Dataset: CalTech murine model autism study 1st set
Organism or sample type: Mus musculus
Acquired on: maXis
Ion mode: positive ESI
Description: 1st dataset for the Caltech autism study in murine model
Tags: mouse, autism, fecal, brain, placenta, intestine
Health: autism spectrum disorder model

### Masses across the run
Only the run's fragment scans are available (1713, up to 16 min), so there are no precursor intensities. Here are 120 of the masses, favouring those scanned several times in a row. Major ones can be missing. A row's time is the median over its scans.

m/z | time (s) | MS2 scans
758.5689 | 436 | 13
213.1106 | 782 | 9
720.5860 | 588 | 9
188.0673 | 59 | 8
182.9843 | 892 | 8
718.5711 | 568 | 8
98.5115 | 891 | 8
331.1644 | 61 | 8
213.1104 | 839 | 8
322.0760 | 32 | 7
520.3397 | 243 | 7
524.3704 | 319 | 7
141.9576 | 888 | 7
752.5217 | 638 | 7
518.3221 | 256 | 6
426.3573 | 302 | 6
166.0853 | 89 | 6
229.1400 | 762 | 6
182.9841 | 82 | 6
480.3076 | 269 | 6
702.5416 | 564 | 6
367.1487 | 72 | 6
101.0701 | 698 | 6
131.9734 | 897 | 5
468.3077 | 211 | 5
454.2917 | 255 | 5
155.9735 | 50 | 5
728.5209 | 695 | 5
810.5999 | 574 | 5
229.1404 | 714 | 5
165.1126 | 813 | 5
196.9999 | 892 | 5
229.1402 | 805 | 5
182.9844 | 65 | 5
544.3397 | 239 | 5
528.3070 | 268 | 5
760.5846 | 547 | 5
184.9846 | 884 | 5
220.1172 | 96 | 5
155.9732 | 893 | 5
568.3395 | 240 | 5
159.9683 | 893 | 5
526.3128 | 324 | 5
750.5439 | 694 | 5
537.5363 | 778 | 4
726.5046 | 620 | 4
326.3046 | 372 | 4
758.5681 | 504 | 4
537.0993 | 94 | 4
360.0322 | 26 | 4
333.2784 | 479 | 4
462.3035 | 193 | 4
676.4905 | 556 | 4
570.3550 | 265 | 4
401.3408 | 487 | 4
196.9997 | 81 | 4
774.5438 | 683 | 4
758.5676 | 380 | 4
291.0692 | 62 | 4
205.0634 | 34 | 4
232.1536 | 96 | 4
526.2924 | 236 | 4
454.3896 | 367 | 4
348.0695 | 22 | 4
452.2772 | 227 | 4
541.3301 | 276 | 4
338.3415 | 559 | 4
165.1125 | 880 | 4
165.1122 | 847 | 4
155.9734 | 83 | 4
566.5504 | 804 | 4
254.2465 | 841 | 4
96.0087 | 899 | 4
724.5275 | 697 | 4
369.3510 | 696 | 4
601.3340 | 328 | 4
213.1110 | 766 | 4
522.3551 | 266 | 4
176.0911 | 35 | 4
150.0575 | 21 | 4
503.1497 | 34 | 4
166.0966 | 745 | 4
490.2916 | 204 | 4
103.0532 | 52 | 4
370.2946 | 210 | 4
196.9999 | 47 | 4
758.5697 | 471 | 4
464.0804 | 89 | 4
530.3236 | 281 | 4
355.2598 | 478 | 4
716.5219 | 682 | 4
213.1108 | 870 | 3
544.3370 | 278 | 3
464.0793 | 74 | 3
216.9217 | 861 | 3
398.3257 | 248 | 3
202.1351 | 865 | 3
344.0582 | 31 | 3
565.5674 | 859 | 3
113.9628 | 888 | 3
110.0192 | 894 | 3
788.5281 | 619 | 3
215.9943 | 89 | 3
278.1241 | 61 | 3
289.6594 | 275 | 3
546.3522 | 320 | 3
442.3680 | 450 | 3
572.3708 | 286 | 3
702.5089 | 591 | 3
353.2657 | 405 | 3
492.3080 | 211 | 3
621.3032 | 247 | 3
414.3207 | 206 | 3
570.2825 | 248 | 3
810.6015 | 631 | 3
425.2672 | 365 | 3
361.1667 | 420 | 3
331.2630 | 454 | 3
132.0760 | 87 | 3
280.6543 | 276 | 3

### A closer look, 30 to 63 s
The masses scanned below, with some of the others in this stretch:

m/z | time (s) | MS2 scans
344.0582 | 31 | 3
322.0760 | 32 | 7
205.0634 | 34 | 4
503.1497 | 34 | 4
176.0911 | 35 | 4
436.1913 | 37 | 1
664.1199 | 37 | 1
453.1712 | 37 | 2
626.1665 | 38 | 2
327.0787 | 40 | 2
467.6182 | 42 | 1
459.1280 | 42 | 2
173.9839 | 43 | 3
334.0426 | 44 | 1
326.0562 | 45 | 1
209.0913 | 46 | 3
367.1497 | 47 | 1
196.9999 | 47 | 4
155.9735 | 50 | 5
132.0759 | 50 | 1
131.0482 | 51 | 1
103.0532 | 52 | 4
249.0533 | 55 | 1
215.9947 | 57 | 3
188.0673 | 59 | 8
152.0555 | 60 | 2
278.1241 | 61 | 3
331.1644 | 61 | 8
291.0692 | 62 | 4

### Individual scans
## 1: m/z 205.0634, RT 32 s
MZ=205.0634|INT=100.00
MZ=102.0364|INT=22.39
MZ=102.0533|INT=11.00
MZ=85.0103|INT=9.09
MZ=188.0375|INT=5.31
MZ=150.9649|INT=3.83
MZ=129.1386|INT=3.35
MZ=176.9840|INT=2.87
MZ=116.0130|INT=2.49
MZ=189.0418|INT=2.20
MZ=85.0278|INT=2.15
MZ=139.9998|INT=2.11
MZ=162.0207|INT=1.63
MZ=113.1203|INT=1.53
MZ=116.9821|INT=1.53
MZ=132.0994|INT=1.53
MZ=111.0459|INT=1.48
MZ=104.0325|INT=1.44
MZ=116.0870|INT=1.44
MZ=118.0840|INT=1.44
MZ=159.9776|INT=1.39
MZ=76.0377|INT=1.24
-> Ion C7H13N2O3S+, likely [M+H]+ of C7H12N2O3S; structure open. (p = 0.80). Class: Carboxylic acids and derivatives. A better scan would help confirm this.
Peaks: 85.0103 C4H5S+ | 85.0278 C4H5O2+ | 102.0364 C4H8NS+ | 162.0207 C5H8NO3S+ (C2H5N lost) | 188.0375 C7H10NO3S+ (NH3 lost) | 205.0634 C7H13N2O3S+ precursor
Candidates for C7H12N2O3S [M+H]+, with the chance of each: 2-[(2-methyl-1,3-thiazolidine-4-carbonyl)amino]acetic acid, CC1NC(C(=O)NCC(=O)O)CS1: 29% | something else: 71%

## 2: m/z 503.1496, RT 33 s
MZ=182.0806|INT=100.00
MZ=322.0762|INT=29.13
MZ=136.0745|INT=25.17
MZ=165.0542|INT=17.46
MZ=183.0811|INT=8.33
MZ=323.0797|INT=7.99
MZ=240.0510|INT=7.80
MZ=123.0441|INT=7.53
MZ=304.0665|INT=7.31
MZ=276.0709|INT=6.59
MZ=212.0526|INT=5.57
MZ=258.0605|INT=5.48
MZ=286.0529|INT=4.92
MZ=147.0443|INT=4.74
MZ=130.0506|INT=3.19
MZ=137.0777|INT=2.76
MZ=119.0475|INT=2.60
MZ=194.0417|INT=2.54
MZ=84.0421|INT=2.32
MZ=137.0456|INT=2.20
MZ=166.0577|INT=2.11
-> Best ion formula, uncertain: C20H27N2O13+. (p = 0.58).
Peaks: 123.0441 C7H7O2+ | 136.0745 C8H10NO+ | 147.0443 C9H7O2+ | 165.0542 C9H9O3+ | 182.0806 C9H12NO3+ | 258.0605 C10H12NO7+ | 276.0709 C10H14NO8+ | 286.0529 C11H12NO8+ | 304.0665 C11H14NO9+ | 322.0762 C11H16NO10+
Candidates for C20H26N2O13 [M+H]+, with the chance of each: O=C(O)CCC(NC(=O)C(O)C(O)C(O)C(O)C(=O)O)C(=O)NC(Cc1ccc(O)cc1)C(=O)O (in silico): 13% | something else: 87%

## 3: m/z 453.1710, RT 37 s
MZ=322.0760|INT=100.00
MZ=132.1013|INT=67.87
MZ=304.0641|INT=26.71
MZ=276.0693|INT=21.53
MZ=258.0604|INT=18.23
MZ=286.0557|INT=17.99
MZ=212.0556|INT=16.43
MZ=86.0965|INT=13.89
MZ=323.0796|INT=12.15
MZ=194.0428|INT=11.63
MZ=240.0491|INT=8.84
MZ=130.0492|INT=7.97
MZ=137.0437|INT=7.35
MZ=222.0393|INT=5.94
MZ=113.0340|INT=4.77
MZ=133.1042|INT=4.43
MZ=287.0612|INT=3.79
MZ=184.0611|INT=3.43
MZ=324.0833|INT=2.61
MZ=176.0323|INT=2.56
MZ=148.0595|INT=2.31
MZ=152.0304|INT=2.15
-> Low-mass fragments fit 130.0492 C5H8NO3+, 86.0965 C5H12N+.

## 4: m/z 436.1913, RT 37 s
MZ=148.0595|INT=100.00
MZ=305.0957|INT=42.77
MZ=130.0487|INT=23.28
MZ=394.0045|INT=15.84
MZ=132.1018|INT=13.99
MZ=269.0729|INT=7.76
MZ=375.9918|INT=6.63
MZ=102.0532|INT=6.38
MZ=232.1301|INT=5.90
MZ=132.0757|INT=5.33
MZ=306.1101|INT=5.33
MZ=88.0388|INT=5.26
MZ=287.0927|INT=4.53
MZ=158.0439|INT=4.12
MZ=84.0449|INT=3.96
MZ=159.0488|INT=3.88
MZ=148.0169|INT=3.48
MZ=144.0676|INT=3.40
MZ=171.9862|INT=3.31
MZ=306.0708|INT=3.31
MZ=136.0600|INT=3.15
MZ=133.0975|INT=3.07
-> Low-mass fragments fit 132.1018 C6H14NO2+, 130.0487 C5H8NO3+, 88.0388 C3H6NO2+.

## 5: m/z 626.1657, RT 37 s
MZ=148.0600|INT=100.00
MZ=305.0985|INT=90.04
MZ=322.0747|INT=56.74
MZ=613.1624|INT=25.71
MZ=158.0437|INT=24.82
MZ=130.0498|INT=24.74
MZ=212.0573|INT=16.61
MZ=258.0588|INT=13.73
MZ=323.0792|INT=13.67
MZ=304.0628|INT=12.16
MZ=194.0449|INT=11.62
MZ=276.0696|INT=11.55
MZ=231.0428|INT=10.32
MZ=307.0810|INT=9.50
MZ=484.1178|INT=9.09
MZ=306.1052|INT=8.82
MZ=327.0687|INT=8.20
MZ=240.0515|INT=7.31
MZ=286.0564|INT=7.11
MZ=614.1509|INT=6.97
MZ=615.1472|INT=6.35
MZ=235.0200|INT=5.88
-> Low-mass fragments fit 130.0498 C5H8NO3+.

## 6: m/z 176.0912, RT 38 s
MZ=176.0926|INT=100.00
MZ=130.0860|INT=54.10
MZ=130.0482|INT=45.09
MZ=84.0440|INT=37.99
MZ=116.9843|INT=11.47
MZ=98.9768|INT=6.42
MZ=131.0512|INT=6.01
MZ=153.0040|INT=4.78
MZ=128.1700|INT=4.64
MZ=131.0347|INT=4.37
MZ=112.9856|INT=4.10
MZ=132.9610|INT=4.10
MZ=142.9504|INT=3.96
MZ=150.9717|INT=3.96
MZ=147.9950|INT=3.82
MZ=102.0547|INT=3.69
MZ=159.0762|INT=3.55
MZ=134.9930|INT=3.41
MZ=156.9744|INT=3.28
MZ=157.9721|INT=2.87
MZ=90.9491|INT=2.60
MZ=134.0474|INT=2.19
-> Precursor loses CH2O2 to 130.0860, C2H6O to 130.0482. Low-mass fragments fit 130.0860 C6H12NO2+, 102.0547 C4H8NO2+, 84.0440 C4H6NO+. Commonly read as 84.0440 (glutamate or glutamine fragment), though other structures fit.

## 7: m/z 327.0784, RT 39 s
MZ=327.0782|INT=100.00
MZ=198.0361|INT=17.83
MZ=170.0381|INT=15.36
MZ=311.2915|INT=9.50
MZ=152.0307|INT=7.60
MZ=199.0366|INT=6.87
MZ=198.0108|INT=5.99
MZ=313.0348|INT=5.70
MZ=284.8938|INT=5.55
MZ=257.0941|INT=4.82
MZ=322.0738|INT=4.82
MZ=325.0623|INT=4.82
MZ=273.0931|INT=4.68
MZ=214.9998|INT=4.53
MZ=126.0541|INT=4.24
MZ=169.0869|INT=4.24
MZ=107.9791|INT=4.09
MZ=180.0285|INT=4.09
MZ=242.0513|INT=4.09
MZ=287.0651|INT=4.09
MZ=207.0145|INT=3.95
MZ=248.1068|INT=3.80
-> Ion formula C11H16N2NaO8+; adduct and structure open. Another ion of the same compound would help confirm this.

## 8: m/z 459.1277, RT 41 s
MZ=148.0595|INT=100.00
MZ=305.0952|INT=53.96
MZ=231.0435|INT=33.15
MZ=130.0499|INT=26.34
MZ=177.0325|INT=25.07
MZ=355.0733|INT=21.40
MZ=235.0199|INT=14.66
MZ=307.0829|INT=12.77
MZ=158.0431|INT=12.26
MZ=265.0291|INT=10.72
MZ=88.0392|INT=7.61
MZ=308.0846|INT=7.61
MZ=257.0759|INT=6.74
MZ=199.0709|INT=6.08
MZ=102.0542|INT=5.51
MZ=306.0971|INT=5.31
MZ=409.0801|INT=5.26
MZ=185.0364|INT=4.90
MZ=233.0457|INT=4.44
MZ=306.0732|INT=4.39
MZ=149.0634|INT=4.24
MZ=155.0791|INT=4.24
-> Likely metal adduct ion. (p = 0.52)

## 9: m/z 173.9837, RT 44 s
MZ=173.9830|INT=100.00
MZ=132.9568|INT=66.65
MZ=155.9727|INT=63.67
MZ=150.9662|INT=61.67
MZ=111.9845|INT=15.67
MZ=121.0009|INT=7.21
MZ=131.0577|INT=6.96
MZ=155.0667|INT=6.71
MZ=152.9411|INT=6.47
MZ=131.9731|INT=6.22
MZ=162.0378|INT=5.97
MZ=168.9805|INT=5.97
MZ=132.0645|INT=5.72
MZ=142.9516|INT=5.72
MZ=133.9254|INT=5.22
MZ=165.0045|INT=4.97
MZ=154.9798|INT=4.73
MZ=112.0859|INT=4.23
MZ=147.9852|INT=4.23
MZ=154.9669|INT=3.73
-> Likely inorganic or metal-containing ion. (p = 0.80)

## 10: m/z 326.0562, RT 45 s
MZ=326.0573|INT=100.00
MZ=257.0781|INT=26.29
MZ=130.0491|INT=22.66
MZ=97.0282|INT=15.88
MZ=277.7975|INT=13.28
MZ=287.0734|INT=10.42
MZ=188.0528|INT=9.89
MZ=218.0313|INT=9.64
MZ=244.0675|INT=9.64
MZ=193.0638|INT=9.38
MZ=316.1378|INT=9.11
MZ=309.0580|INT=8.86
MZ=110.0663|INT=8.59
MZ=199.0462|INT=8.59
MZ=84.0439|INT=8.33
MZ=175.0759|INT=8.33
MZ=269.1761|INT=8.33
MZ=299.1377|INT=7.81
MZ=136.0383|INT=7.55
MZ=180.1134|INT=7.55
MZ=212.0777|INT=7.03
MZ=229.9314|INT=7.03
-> Low-mass fragments fit 97.0282 C5H5O2+, 84.0439 C4H6NO+. Commonly read as 84.0439 (glutamate or glutamine fragment), though other structures fit.

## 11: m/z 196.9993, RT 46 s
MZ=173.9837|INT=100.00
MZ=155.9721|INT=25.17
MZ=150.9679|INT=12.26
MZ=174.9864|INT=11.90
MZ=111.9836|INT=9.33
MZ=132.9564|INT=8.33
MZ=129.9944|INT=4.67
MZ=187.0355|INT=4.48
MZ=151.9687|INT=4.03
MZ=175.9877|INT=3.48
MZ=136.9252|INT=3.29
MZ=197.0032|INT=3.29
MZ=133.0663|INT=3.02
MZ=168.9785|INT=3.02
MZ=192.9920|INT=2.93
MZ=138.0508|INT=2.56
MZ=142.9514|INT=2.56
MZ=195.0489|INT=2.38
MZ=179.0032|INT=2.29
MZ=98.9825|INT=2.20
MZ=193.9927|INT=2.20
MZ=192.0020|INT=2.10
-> Likely inorganic or metal-containing ion. (p = 0.80)

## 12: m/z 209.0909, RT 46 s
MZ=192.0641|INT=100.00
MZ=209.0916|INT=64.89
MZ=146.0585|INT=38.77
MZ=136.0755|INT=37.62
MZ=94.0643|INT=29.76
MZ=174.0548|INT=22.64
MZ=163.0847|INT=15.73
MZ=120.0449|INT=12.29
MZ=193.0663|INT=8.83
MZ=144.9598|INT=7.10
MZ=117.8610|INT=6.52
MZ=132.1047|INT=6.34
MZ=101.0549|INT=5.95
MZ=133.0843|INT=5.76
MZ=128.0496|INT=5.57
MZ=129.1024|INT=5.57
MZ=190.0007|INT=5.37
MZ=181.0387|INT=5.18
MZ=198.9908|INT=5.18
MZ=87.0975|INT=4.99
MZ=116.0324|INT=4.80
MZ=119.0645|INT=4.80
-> [M+H]+ of C10H12N2O3: Kynurenine, Nc1ccccc1C(=O)CC(N)C(=O)O. (p = 0.94). Class: Organooxygen compounds.
Peaks: 94.0643 C6H8N+ | 128.0496 C9H6N+ | 136.0755 C8H10NO+ (C2H3NO2 lost) | 146.0585 C9H8NO+ (CH5NO2 lost) | 174.0548 C10H8NO2+ (H2O + NH3 lost) | 192.0641 C10H10NO3+ (NH3 lost) | 209.0916 C10H13N2O3+ precursor
Candidates for C10H12N2O3 [M+H]+, with the chance of each: Kynurenine, Nc1ccccc1C(=O)CC(N)C(=O)O: 94% | something else: 6%

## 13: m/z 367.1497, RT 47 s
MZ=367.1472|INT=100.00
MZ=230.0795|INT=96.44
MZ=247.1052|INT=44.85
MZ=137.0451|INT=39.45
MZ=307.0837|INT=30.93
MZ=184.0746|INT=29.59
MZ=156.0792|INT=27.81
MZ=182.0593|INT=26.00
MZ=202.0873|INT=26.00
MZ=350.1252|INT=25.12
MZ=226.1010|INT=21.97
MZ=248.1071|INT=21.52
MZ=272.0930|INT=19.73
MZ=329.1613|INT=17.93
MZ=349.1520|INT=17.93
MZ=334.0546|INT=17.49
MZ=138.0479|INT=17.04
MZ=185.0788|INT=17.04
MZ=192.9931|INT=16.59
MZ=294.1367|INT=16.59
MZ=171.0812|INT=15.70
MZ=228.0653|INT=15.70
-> Low-mass fragments fit 156.0792 C11H10N+.

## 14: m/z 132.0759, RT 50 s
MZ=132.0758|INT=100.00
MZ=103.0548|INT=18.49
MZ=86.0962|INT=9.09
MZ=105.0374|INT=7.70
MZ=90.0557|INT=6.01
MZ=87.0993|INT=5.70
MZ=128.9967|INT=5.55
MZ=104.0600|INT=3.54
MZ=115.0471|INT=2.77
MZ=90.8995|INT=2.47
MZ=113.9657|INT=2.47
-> Ion formula C4H10N3O2+; adduct and structure open. A better scan would help confirm this.

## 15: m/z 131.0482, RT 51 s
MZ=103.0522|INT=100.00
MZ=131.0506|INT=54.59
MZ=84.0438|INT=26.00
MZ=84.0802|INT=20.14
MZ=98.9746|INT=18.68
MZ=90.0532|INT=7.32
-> Precursor loses CO to 103.0522. Low-mass fragments fit 84.0802 C5H10N+. Commonly read as 84.0802 (lysine or pipecolate immonium), though other structures fit.

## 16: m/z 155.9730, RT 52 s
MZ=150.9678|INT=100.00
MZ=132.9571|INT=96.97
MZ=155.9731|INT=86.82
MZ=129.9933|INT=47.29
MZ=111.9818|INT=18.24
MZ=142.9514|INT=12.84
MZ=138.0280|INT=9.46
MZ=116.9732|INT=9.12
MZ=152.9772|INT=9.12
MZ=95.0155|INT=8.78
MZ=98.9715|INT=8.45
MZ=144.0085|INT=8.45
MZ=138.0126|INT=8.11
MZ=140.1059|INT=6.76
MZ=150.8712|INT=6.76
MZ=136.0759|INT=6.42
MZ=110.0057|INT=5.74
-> Likely inorganic or metal-containing ion. (p = 0.80)

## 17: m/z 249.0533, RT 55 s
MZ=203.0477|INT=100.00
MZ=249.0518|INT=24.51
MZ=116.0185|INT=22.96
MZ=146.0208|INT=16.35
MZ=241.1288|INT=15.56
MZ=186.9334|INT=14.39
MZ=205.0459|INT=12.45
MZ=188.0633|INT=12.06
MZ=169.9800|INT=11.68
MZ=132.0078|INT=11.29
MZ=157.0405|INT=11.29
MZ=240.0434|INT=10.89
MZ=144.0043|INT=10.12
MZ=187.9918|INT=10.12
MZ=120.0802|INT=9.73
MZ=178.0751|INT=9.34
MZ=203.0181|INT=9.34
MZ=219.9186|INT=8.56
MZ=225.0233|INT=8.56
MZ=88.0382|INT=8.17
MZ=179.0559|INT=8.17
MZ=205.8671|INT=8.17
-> Ion C8H13N2O5S+, likely [M+H]+ of C8H12N2O5S; structure open. (p = 0.89). Class: Carboxylic acids and derivatives. A better scan would help confirm this.
Peaks: 88.0382 C3H6NO2+ | 120.0802 C8H10N+ | 144.0043 C5H4O5+• | 203.0477 C7H11N2O3S+ (CH2O2 lost) | 249.0518 C8H13N2O5S+ precursor
Candidates for C8H12N2O5S [M+H]+, with the chance of each: CC1(C(=O)O)NC(C(=O)NCC(=O)O)CS1 (in silico): 14% | something else: 86%

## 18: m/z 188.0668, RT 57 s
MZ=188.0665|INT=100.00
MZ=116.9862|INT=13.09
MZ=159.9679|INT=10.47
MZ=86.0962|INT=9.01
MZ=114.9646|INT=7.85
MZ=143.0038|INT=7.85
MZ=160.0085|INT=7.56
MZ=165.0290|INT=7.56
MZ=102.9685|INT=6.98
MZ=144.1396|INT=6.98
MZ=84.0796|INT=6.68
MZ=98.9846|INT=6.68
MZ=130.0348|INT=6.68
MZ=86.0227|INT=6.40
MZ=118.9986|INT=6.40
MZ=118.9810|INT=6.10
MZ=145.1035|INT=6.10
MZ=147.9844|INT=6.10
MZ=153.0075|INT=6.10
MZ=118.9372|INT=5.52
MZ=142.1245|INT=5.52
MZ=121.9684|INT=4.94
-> Best ion formula, uncertain: C9H11NNaO2+. Another ion of the same compound would help confirm this.

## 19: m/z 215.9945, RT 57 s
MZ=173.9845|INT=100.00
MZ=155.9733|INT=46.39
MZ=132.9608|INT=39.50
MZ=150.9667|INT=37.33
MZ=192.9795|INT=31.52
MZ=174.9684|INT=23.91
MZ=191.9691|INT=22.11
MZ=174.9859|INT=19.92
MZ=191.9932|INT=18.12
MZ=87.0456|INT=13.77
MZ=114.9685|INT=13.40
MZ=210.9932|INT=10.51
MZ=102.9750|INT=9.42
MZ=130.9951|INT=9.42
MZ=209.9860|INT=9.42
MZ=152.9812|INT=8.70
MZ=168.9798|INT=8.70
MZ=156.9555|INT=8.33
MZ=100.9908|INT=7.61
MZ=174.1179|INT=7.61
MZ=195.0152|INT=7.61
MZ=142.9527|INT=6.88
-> Likely inorganic or metal-containing ion. (p = 0.80)

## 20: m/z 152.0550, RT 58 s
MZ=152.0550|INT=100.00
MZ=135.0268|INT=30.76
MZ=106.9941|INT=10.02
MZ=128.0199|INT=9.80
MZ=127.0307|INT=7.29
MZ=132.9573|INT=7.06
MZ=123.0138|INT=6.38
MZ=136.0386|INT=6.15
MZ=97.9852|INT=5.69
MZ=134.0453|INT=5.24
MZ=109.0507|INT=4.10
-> Best ion formula, uncertain: C4H10NO5+. Possibly formed in the source.

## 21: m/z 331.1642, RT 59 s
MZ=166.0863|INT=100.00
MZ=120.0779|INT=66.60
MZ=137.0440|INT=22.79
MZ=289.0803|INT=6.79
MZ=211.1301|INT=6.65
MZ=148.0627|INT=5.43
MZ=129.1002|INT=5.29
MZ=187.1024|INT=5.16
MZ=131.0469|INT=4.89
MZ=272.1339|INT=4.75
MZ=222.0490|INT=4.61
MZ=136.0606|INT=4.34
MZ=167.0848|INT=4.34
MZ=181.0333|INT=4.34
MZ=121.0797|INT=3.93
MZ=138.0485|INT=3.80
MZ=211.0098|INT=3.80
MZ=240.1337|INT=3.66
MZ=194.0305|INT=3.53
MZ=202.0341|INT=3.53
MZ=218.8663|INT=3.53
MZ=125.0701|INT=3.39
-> Ion formula C18H23N2O4+; adduct and structure open. A better scan would help confirm this. (p = 0.93).
Peaks: 136.0606 C4H10NO4+ | 166.0863 C9H12NO2+ | 167.0848 C13H11+

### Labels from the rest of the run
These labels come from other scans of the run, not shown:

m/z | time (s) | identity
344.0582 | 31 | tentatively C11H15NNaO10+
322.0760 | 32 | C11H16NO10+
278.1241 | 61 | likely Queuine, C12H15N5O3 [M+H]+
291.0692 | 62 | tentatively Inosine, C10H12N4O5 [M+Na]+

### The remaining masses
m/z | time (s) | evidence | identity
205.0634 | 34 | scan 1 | probably C7H12N2O3S [M+H]+
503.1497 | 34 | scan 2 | tentatively C20H27N2O13+
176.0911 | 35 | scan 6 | no label
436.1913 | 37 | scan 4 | no label
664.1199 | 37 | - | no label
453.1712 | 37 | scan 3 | no label
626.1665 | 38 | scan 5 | no label
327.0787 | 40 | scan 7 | probably C11H16N2NaO8+
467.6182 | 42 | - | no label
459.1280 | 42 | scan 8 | probably a metal adduct ion
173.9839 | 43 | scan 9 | probably an inorganic or metal-containing ion
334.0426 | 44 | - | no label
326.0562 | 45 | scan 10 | no label
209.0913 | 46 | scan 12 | Kynurenine, C10H12N2O3 [M+H]+
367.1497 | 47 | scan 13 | no label
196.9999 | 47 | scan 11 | probably an inorganic or metal-containing ion
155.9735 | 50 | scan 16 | probably an inorganic or metal-containing ion
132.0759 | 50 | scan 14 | probably C4H10N3O2+
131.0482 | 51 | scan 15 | no label
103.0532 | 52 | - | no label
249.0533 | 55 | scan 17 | probably C8H12N2O5S [M+H]+
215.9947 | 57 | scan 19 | probably an inorganic or metal-containing ion
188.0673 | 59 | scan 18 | tentatively C9H11NNaO2+
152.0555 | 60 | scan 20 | tentatively C4H10NO5+
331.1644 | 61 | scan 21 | probably C18H23N2O4+